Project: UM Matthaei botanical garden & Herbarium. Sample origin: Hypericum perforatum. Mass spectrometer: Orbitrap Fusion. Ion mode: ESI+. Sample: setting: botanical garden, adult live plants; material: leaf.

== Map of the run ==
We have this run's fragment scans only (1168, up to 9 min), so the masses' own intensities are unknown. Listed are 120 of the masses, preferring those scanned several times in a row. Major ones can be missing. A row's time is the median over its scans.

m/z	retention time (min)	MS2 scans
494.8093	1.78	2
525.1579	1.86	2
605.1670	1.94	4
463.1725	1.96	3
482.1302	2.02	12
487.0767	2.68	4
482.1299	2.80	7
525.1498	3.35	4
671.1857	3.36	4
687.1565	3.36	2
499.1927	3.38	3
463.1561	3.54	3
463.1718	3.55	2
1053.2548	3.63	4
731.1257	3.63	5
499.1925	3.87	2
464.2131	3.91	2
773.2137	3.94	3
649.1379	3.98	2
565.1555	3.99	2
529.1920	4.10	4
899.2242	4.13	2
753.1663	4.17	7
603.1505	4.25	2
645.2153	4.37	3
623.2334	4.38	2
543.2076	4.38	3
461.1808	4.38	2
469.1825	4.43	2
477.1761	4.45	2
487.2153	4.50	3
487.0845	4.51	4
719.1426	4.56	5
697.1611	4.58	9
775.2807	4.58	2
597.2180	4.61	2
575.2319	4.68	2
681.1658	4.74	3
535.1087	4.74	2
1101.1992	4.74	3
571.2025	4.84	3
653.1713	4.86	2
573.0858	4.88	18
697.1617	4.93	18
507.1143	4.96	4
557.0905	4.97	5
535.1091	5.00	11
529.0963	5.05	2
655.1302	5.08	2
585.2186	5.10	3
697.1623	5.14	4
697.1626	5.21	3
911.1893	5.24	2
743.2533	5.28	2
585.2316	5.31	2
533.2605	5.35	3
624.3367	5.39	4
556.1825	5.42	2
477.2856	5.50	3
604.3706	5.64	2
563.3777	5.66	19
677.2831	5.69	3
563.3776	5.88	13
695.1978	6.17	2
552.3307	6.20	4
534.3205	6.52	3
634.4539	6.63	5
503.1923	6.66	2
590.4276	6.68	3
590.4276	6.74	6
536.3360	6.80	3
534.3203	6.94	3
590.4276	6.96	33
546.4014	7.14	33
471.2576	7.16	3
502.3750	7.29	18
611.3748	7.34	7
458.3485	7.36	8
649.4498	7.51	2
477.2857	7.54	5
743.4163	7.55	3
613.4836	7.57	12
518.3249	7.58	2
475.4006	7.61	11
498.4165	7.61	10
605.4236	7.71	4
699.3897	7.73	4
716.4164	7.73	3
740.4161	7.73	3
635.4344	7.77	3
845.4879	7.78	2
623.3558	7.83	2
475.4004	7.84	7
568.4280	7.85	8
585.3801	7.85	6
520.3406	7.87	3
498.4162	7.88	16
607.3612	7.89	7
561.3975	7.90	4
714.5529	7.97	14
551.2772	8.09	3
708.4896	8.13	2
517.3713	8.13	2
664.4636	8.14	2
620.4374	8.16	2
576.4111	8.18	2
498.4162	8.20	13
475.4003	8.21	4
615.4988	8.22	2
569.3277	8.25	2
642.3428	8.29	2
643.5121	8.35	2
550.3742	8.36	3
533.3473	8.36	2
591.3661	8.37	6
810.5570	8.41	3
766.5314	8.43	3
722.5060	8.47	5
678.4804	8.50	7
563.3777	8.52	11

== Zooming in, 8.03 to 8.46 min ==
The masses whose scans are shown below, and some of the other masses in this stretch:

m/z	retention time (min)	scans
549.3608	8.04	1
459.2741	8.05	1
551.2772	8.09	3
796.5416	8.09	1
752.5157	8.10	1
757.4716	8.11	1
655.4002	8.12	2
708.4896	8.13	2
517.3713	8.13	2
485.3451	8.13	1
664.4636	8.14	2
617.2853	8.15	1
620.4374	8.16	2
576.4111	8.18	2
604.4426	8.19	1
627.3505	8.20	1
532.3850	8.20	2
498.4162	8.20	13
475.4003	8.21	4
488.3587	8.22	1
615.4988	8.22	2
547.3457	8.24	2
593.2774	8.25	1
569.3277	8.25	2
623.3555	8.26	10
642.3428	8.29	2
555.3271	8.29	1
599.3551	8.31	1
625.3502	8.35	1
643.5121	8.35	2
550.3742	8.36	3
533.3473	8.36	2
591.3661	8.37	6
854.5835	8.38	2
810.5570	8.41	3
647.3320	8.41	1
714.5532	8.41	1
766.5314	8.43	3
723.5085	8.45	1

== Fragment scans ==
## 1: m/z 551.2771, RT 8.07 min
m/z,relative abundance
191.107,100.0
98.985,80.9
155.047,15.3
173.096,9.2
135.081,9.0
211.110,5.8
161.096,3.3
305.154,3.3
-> Ion C29H44O8P+, likely [M+H]+ of C29H43O8P; structure open. Estimated probability 0.91.
Chance of each structure for C29H43O8P [M+H]+:
  CCCCOP(=O)(OCCCC)OCC(O)COc1ccc(C(C)(C)c2ccc(OCC3CO3)cc2)cc1 (in silico) 20%
  something else 80%
Assigned peaks:
  98.985 H4O4P+
  135.081 C9H11O+
  155.047 C4H12O4P+
  173.096 C12H13O+
  191.107 C12H15O2+
  211.110 C8H20O4P+

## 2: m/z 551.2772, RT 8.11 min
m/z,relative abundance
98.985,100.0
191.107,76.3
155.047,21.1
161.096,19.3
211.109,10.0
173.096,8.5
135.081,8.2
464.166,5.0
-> Ion C29H44O8P+, likely [M+H]+ of C29H43O8P; structure open. Estimated probability 0.91.
Chance of each structure for C29H43O8P [M+H]+:
  CCCCOP(=O)(OCCCC)OCC(O)COc1ccc(C(C)(C)c2ccc(OCC3CO3)cc2)cc1 (in silico) 20%
  something else 80%
Assigned peaks:
  98.985 H4O4P+
  135.081 C9H11O+
  155.047 C4H12O4P+
  161.096 C11H13O+
  173.096 C12H13O+
  191.107 C12H15O2+

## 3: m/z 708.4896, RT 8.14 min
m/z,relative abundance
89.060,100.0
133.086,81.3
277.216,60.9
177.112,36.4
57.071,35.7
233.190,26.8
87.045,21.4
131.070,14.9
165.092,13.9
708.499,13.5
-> Tentatively Octoxynol-11, CC(C)(C)CC(C)(C)c1ccc(OCCOCCOCCOCCOCCOCCOCCOCCOCCOCCOCCO)cc1 (C36H66O12, [M+NH4]+). Estimated probability 0.57.
Chance of each structure for C36H66O12 [M+NH4]+:
  Octoxynol-11, CC(C)(C)CC(C)(C)c1ccc(OCCOCCOCCOCCOCCOCCOCCOCCOCCOCCOCCO)cc1 57%
  CCCCCCCCc1ccc(OCCOCCOCCOCCOCCOCCOCCOCCOCCOCCOCCO)cc1 8%
  something else 35%
Assigned peaks:
  57.071 C4H9+
  87.045 C4H7O2+
  89.060 C4H9O2+
  131.070 C6H11O3+
  133.086 C6H13O3+
  165.092 C10H13O2+
  177.112 C8H17O4+
  233.190 C16H25O+
  277.216 C18H29O2+
  708.499 C36H70NO12+ precursor

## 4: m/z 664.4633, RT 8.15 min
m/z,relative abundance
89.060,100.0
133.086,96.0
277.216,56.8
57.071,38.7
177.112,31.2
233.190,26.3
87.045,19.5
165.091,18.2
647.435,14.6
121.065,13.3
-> Ion C34H66NO11+, likely [M+NH4]+ of C34H62O11; structure open. Estimated probability 1.00. Likely class: Benzene and substituted derivatives.
Chance of each structure for C34H62O11 [M+NH4]+:
  Oxtoxynol-10, CC(C)(C)CC(C)(C)c1ccc(OCCOCCOCCOCCOCCOCCOCCOCCOCCOCCO)cc1 48%
  CCCCCCCCc1ccc(OCCOCCOCCOCCOCCOCCOCCOCCOCCOCCO)cc1 10%
  something else 42%
Assigned peaks:
  57.071 C4H9+
  87.045 C4H7O2+
  89.060 C4H9O2+
  121.065 C8H9O+
  133.086 C6H13O3+
  165.091 C10H13O2+
  177.112 C8H17O4+

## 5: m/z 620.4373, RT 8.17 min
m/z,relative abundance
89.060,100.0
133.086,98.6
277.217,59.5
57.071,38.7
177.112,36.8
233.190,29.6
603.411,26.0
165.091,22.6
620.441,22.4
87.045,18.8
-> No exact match. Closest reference: Nonoxynol-9, CCCCCCCCCc1ccc(OCCOCCOCCOCCOCCOCCOCCOCCOCCO)cc1 ([M+NH4]+ 634.4525), shifted by -14.0157 (-CH2). 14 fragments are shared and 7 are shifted. Ion C32H62NO10+, neutral C32H58O10. Probably one CH2 fewer (demethylated form or lower homolog); the site is not known. Treat the relationship as a lead only.
Assigned peaks:
  57.071 C4H9+
  87.045 C4H7O2+
  89.060 C4H9O2+
  133.086 C6H13O3+
  165.091 C10H13O2+
  177.112 C8H17O4+
  277.217 C18H29O2+
  620.441 C32H62NO10+ precursor

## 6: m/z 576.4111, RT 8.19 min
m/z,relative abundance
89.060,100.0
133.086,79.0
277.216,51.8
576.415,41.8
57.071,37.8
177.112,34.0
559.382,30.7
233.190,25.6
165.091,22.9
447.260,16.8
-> Tentatively Anapoe-X-114, CC(C)(C)CC(C)(C)c1ccc(OCCOCCOCCOCCOCCOCCOCCOCCO)cc1 (C30H54O9, [M+NH4]+). Estimated probability 0.54.
Chance of each structure for C30H54O9 [M+NH4]+:
  Anapoe-X-114, CC(C)(C)CC(C)(C)c1ccc(OCCOCCOCCOCCOCCOCCOCCOCCO)cc1 54%
  CCCCCCCCc1ccc(OCCOCCOCCOCCOCCOCCOCCOCCO)cc1 11%
  something else 35%
Assigned peaks:
  57.071 C4H9+
  89.060 C4H9O2+
  133.086 C6H13O3+
  165.091 C10H13O2+
  177.112 C8H17O4+
  233.190 C16H25O+
  277.216 C18H29O2+
  447.260 C22H39O9+
  576.415 C30H58NO9+ precursor

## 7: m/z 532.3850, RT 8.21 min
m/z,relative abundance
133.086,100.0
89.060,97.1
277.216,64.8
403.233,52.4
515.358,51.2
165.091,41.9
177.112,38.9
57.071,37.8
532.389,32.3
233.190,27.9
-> Likely CC(C)(C)CC(C)(C)c1ccc(OCCOCCOCCOCCOCCOCCOCCO)cc1 (C28H50O8, [M+NH4]+). Estimated probability 0.79. Likely class: Benzene and substituted derivatives.
Chance of each structure for C28H50O8 [M+NH4]+:
  CC(C)(C)CC(C)(C)c1ccc(OCCOCCOCCOCCOCCOCCOCCO)cc1 79%
  something else 21%
Assigned peaks:
  57.071 C4H9+ (piece *C(C)(C)C)
  165.091 C10H13O2+
  277.216 C18H29O2+ (piece *CCOCCOc1ccc(C(C)(C)CC(C)(C)C)cc1)
  403.233 C20H35O8+ (piece *c1ccc(OCCOCCOCCOCCOCCOCCOCCO)cc1)
  515.358 C28H51O8+ (loss of NH3)
  532.389 C28H54NO8+ precursor

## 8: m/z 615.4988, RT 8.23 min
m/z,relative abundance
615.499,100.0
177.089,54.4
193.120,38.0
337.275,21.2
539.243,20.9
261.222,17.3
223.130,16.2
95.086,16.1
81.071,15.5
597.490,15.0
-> Composition C39H67O5+; not identified further. Estimated probability 0.99. Likely class: Glycerolipids.
Assigned peaks:
  81.071 C6H9+
  95.086 C7H11+
  261.222 C18H29O+
  337.275 C21H37O3+
  597.490 C39H65O4+ (loss of H2O)
  615.499 C39H67O5+ precursor

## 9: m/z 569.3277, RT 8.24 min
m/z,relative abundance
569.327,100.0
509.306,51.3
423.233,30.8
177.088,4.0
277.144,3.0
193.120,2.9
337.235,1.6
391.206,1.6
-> Unknown.

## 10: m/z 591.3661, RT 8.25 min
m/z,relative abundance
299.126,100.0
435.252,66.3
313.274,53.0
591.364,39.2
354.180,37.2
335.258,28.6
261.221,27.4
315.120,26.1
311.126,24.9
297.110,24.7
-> Ion formula probably C35H52NaO6+. Another ion of the same compound would help confirm this. Estimated probability 0.83.
Assigned peaks:
  297.110 C16H18NaO4+
  299.126 C16H20NaO4+
  311.126 C17H20NaO4+
  315.120 C16H20NaO5+
  435.252 C26H36NaO4+
  591.364 C35H52NaO6+ precursor

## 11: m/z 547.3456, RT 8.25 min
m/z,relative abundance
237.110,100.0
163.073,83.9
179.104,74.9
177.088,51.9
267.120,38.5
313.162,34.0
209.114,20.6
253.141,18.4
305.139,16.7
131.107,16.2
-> No confident match or formula.

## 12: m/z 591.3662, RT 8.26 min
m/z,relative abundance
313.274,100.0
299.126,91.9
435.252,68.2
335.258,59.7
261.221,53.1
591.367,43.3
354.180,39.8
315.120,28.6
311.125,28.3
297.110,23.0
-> Composition C35H52NaO6+; not identified further. Another ion of the same compound would help confirm this. Estimated probability 0.91.
Assigned peaks:
  299.126 C16H20NaO4+
  435.252 C26H36NaO4+
  591.367 C35H52NaO6+ precursor

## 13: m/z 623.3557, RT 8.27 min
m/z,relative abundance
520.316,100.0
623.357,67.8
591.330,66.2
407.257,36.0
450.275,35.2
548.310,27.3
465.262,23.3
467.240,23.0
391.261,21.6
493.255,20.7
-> Ion C35H52NaO8+, likely [M+Na]+ of C35H52O8; structure open. Estimated probability 0.78.
Assigned peaks:
  391.261 C25H36NaO2+
  407.257 C25H36NaO3+
  450.275 C27H39NaO4+•
  465.262 C27H38NaO5+
  520.316 C31H45NaO5+•
  591.330 C34H48NaO7+ (loss of CH4O)
  623.357 C35H52NaO8+ precursor

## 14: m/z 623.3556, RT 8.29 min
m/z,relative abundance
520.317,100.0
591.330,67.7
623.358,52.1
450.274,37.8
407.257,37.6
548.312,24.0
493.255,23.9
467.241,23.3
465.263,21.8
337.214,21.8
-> Ion C35H52NaO8+, likely [M+Na]+ of C35H52O8; structure open. Estimated probability 0.78.
Assigned peaks:
  407.257 C25H36NaO3+
  465.263 C27H38NaO5+
  467.241 C26H36NaO6+
  520.317 C31H45NaO5+•
  548.312 C32H45NaO6+•
  591.330 C34H48NaO7+ (loss of CH4O)
  623.358 C35H52NaO8+ precursor

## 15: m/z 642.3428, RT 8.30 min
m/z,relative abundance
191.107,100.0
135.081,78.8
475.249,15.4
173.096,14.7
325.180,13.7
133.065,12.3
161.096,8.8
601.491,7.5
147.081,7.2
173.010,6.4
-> Tentatively CC(C)(c1ccc(OCC(O)COc2ccc(C(C)(C)c3ccc(OCC4CO4)cc3)cc2)cc1)c1ccc(OCC2CO2)cc1 (C39H44O7, [M+NH4]+). Estimated probability 0.69. Likely class: Benzene and substituted derivatives.
Chance of each structure for C39H44O7 [M+NH4]+:
  CC(C)(c1ccc(OCC(O)COc2ccc(C(C)(C)c3ccc(OCC4CO4)cc3)cc2)cc1)c1ccc(OCC2CO2)cc1 69%
  something else 31%
Assigned peaks:
  133.065 C9H9O+
  135.081 C9H11O+
  147.081 C10H11O+
  161.096 C11H13O+
  173.010 C6H5O6+
  173.096 C12H13O+
  191.107 C12H15O2+
  325.180 C21H25O3+
  475.249 C30H35O5+

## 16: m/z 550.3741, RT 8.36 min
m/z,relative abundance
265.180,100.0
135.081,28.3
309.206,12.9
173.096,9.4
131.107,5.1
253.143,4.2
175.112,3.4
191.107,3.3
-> Composition C31H52NO7+; not identified further.

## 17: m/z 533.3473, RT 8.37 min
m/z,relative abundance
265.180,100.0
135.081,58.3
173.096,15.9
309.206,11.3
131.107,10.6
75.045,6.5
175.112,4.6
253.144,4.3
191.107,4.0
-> Composition C31H49O7+; not identified further.

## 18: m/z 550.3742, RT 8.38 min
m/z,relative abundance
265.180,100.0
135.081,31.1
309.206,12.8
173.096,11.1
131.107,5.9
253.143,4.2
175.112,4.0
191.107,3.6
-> Composition C31H52NO7+; not identified further.

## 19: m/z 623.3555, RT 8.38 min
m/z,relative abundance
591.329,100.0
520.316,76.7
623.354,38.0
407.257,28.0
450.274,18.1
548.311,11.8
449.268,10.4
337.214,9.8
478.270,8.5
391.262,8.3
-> Ion C35H52NaO8+, likely [M+Na]+ of C35H52O8; structure open. Estimated probability 0.77.
Assigned peaks:
  391.262 C25H36NaO2+
  407.257 C25H36NaO3+
  449.268 C27H38NaO4+
  520.316 C31H45NaO5+•
  548.311 C32H45NaO6+•
  623.354 C35H52NaO8+ precursor

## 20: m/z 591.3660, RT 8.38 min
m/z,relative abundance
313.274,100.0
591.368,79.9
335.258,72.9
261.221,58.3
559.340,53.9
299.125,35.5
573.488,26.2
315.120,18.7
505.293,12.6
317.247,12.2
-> No confident match or formula.

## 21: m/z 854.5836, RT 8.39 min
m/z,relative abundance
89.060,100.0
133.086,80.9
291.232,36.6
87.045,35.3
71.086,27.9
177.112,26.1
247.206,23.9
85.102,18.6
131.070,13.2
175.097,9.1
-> [M+NH4]+ of C43H80O15; a weak lead is CCCCCCCCCc1ccc(OCCOCCOCCOCCOCCOCCOCCOCCOCCOCCOCCOCCOCCOCCO)cc1 or something close to it. Estimated probability 0.52. Likely class: Phenol ethers.
Chance of each structure for C43H80O15 [M+NH4]+:
  CCCCCCCCCc1ccc(OCCOCCOCCOCCOCCOCCOCCOCCOCCOCCOCCOCCOCCOCCO)cc1 33%
  CCC(C)CCC(CC)c1ccc(OCCOCCOCCOCCOCCOCCOCCOCCOCCOCCOCCOCCOCCOCCO)cc1 6%
  CCCCCCC(C)(C)c1ccc(OCCOCCOCCOCCOCCOCCOCCOCCOCCOCCOCCOCCOCCOCCO)cc1 4%
  something else 57%
Assigned peaks:
  71.086 C5H11+
  85.102 C6H13+
  87.045 C4H7O2+
  89.060 C4H9O2+
  131.070 C6H11O3+
  133.086 C6H13O3+
  175.097 C8H15O4+
  177.112 C8H17O4+
  291.232 C19H31O2+

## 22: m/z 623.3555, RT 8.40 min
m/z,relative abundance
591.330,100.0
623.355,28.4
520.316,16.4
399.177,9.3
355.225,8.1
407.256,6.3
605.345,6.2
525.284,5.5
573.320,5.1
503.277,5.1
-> Ion formula probably C35H52NaO8+. Estimated probability 0.51.
Assigned peaks:
  355.225 C21H32NaO3+
  407.256 C25H36NaO3+
  520.316 C31H45NaO5+•
  525.284 C29H42NaO7+ (loss of C6H10O)
  591.330 C34H48NaO7+ (loss of CH4O)
  623.355 C35H52NaO8+ precursor

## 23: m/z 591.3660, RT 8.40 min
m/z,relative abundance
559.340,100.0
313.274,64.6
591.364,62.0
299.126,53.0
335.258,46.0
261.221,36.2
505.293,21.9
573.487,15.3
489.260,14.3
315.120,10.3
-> Unassigned.

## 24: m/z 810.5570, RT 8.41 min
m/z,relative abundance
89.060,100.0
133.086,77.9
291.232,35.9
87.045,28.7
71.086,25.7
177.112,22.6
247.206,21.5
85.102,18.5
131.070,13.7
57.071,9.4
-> [M+NH4]+ of C41H76O14; a weak lead is CCCCCCCCCc1ccc(OCCOCCOCCOCCOCCOCCOCCOCCOCCOCCOCCOCCOCCO)cc1 or something close to it. Estimated probability 0.52.
Chance of each structure for C41H76O14 [M+NH4]+:
  CCCCCCCCCc1ccc(OCCOCCOCCOCCOCCOCCOCCOCCOCCOCCOCCOCCOCCO)cc1 23%
  CCCCCCC(C)(C)c1ccc(OCCOCCOCCOCCOCCOCCOCCOCCOCCOCCOCCOCCOCCO)cc1 5%
  CCC(C)CCC(CC)c1ccc(OCCOCCOCCOCCOCCOCCOCCOCCOCCOCCOCCOCCOCCO)cc1 5%
  CCCCCC(C)(CC)c1ccc(OCCOCCOCCOCCOCCOCCOCCOCCOCCOCCOCCOCCOCCO)cc1 3%
  something else 64%
Assigned peaks:
  57.071 C4H9+
  71.086 C5H11+
  85.102 C6H13+
  87.045 C4H7O2+
  89.060 C4H9O2+
  131.070 C6H11O3+
  133.086 C6H13O3+
  177.112 C8H17O4+

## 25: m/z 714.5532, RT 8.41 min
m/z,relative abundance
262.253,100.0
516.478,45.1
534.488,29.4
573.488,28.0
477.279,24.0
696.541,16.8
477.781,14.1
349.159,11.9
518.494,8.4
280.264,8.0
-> Composition C40H76NO9+; not identified further.

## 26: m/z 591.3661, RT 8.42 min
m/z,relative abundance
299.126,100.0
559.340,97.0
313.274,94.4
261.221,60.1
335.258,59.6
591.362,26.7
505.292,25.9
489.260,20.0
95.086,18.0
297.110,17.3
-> Small ions: 95.086 C7H11+.

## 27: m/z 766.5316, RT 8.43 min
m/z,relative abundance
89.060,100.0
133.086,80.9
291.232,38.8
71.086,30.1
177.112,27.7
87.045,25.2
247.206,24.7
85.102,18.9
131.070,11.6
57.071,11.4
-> [M+NH4]+ of C39H72O13; a weak lead is CCCCCCCCCc1ccc(OCCOCCOCCOCCOCCOCCOCCOCCOCCOCCOCCOCCO)cc1 or something close to it. Estimated probability 0.52.
Chance of each structure for C39H72O13 [M+NH4]+:
  CCCCCCCCCc1ccc(OCCOCCOCCOCCOCCOCCOCCOCCOCCOCCOCCOCCO)cc1 33%
  CCCCCCC(C)(C)c1ccc(OCCOCCOCCOCCOCCOCCOCCOCCOCCOCCOCCOCCO)cc1 4%
  something else 63%
Assigned peaks:
  57.071 C4H9+
  71.086 C5H11+
  85.102 C6H13+
  87.045 C4H7O2+
  89.060 C4H9O2+
  131.070 C6H11O3+
  133.086 C6H13O3+
  177.112 C8H17O4+

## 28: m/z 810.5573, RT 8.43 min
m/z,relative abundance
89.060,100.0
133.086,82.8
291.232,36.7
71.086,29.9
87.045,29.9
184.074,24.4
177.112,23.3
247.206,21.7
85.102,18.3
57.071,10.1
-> [M+NH4]+ of C41H76O14; a weak lead is CCCCCCCCCc1ccc(OCCOCCOCCOCCOCCOCCOCCOCCOCCOCCOCCOCCOCCO)cc1 or something close to it. Estimated probability 0.52.
Chance of each structure for C41H76O14 [M+NH4]+:
  CCCCCCCCCc1ccc(OCCOCCOCCOCCOCCOCCOCCOCCOCCOCCOCCOCCOCCO)cc1 23%
  CCCCCCC(C)(C)c1ccc(OCCOCCOCCOCCOCCOCCOCCOCCOCCOCCOCCOCCOCCO)cc1 5%
  CCC(C)CCC(CC)c1ccc(OCCOCCOCCOCCOCCOCCOCCOCCOCCOCCOCCOCCOCCO)cc1 5%
  CCCCCC(C)(CC)c1ccc(OCCOCCOCCOCCOCCOCCOCCOCCOCCOCCOCCOCCOCCO)cc1 3%
  something else 64%
Assigned peaks:
  57.071 C4H9+
  71.086 C5H11+
  85.102 C6H13+
  87.045 C4H7O2+
  89.060 C4H9O2+
  133.086 C6H13O3+
  177.112 C8H17O4+
  247.206 C17H27O+

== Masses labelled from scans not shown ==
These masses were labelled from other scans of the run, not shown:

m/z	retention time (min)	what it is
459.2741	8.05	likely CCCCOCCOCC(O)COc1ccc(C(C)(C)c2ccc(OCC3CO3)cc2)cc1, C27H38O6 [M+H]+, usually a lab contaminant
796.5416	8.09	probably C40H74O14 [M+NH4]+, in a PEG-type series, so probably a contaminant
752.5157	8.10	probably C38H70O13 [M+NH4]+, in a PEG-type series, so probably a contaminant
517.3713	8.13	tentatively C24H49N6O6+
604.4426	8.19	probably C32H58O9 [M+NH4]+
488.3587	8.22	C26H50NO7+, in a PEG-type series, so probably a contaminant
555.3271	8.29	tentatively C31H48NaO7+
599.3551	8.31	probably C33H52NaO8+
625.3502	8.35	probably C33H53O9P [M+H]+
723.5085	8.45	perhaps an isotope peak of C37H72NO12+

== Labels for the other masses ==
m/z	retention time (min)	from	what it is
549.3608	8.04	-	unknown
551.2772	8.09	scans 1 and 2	probably C29H43O8P [M+H]+
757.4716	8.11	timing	probably [M+Na]+ of the molecule that gives 752.5157 (C38H70O13), in a PEG-type series, so probably a contaminant
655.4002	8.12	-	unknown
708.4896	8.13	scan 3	tentatively Octoxynol-11, C36H66O12 [M+NH4]+, usually a lab contaminant
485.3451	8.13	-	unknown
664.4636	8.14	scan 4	probably C34H62O11 [M+NH4]+, in a PEG-type series, so probably a contaminant
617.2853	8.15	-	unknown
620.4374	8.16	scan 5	probably C32H58O10 [M+NH4]+, in a PEG-type series, so probably a contaminant
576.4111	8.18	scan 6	tentatively Anapoe-X-114, C30H54O9 [M+NH4]+, usually a lab contaminant
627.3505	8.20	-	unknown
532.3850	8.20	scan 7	likely CC(C)(C)CC(C)(C)c1ccc(OCCOCCOCCOCCOCCOCCOCCO)cc1, C28H50O8 [M+NH4]+, usually a lab contaminant
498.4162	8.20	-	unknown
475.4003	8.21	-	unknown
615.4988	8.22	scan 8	C39H67O5+
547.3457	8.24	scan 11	unknown
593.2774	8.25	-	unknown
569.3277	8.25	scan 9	unknown
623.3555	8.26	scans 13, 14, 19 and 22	probably C35H52O8 [M+Na]+
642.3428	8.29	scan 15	tentatively CC(C)(c1ccc(OCC(O)COc2ccc(C(C)(C)c3ccc(OCC4CO4)cc3)cc2)cc1)c1ccc(OCC2CO2)cc1, C39H44O7 [M+NH4]+, usually a lab contaminant
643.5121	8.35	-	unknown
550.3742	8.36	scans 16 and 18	probably C31H52NO7+
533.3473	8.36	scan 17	probably C31H49O7+
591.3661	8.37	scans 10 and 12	tentatively C35H52NaO6+
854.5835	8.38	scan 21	tentatively CCCCCCCCCc1ccc(OCCOCCOCCOCCOCCOCCOCCOCCOCCOCCOCCOCCOCCOCCO)cc1 or an isomer, C43H80O15 [M+NH4]+, usually a lab contaminant
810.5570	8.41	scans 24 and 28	tentatively CCCCCCCCCc1ccc(OCCOCCOCCOCCOCCOCCOCCOCCOCCOCCOCCOCCOCCO)cc1 or an isomer, C41H76O14 [M+NH4]+, usually a lab contaminant
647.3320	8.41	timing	probably [M+Na]+ of the molecule that gives 625.3502 (C33H53O9P)
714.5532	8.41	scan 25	probably C40H76NO9+
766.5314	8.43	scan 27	tentatively CCCCCCCCCc1ccc(OCCOCCOCCOCCOCCOCCOCCOCCOCCOCCOCCOCCO)cc1 or an isomer, C39H72O13 [M+NH4]+, usually a lab contaminant

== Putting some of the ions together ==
- At 8.10 min, 2 masses probably come from one molecule, C38H70O13, in a PEG-type series, so probably a contaminant: 752.5157 [M+NH4]+ and 757.4716 [M+Na]+.
- At 8.35 min, 2 masses probably come from one molecule, C33H53O9P: 625.3502 [M+H]+ and 647.3320 [M+Na]+.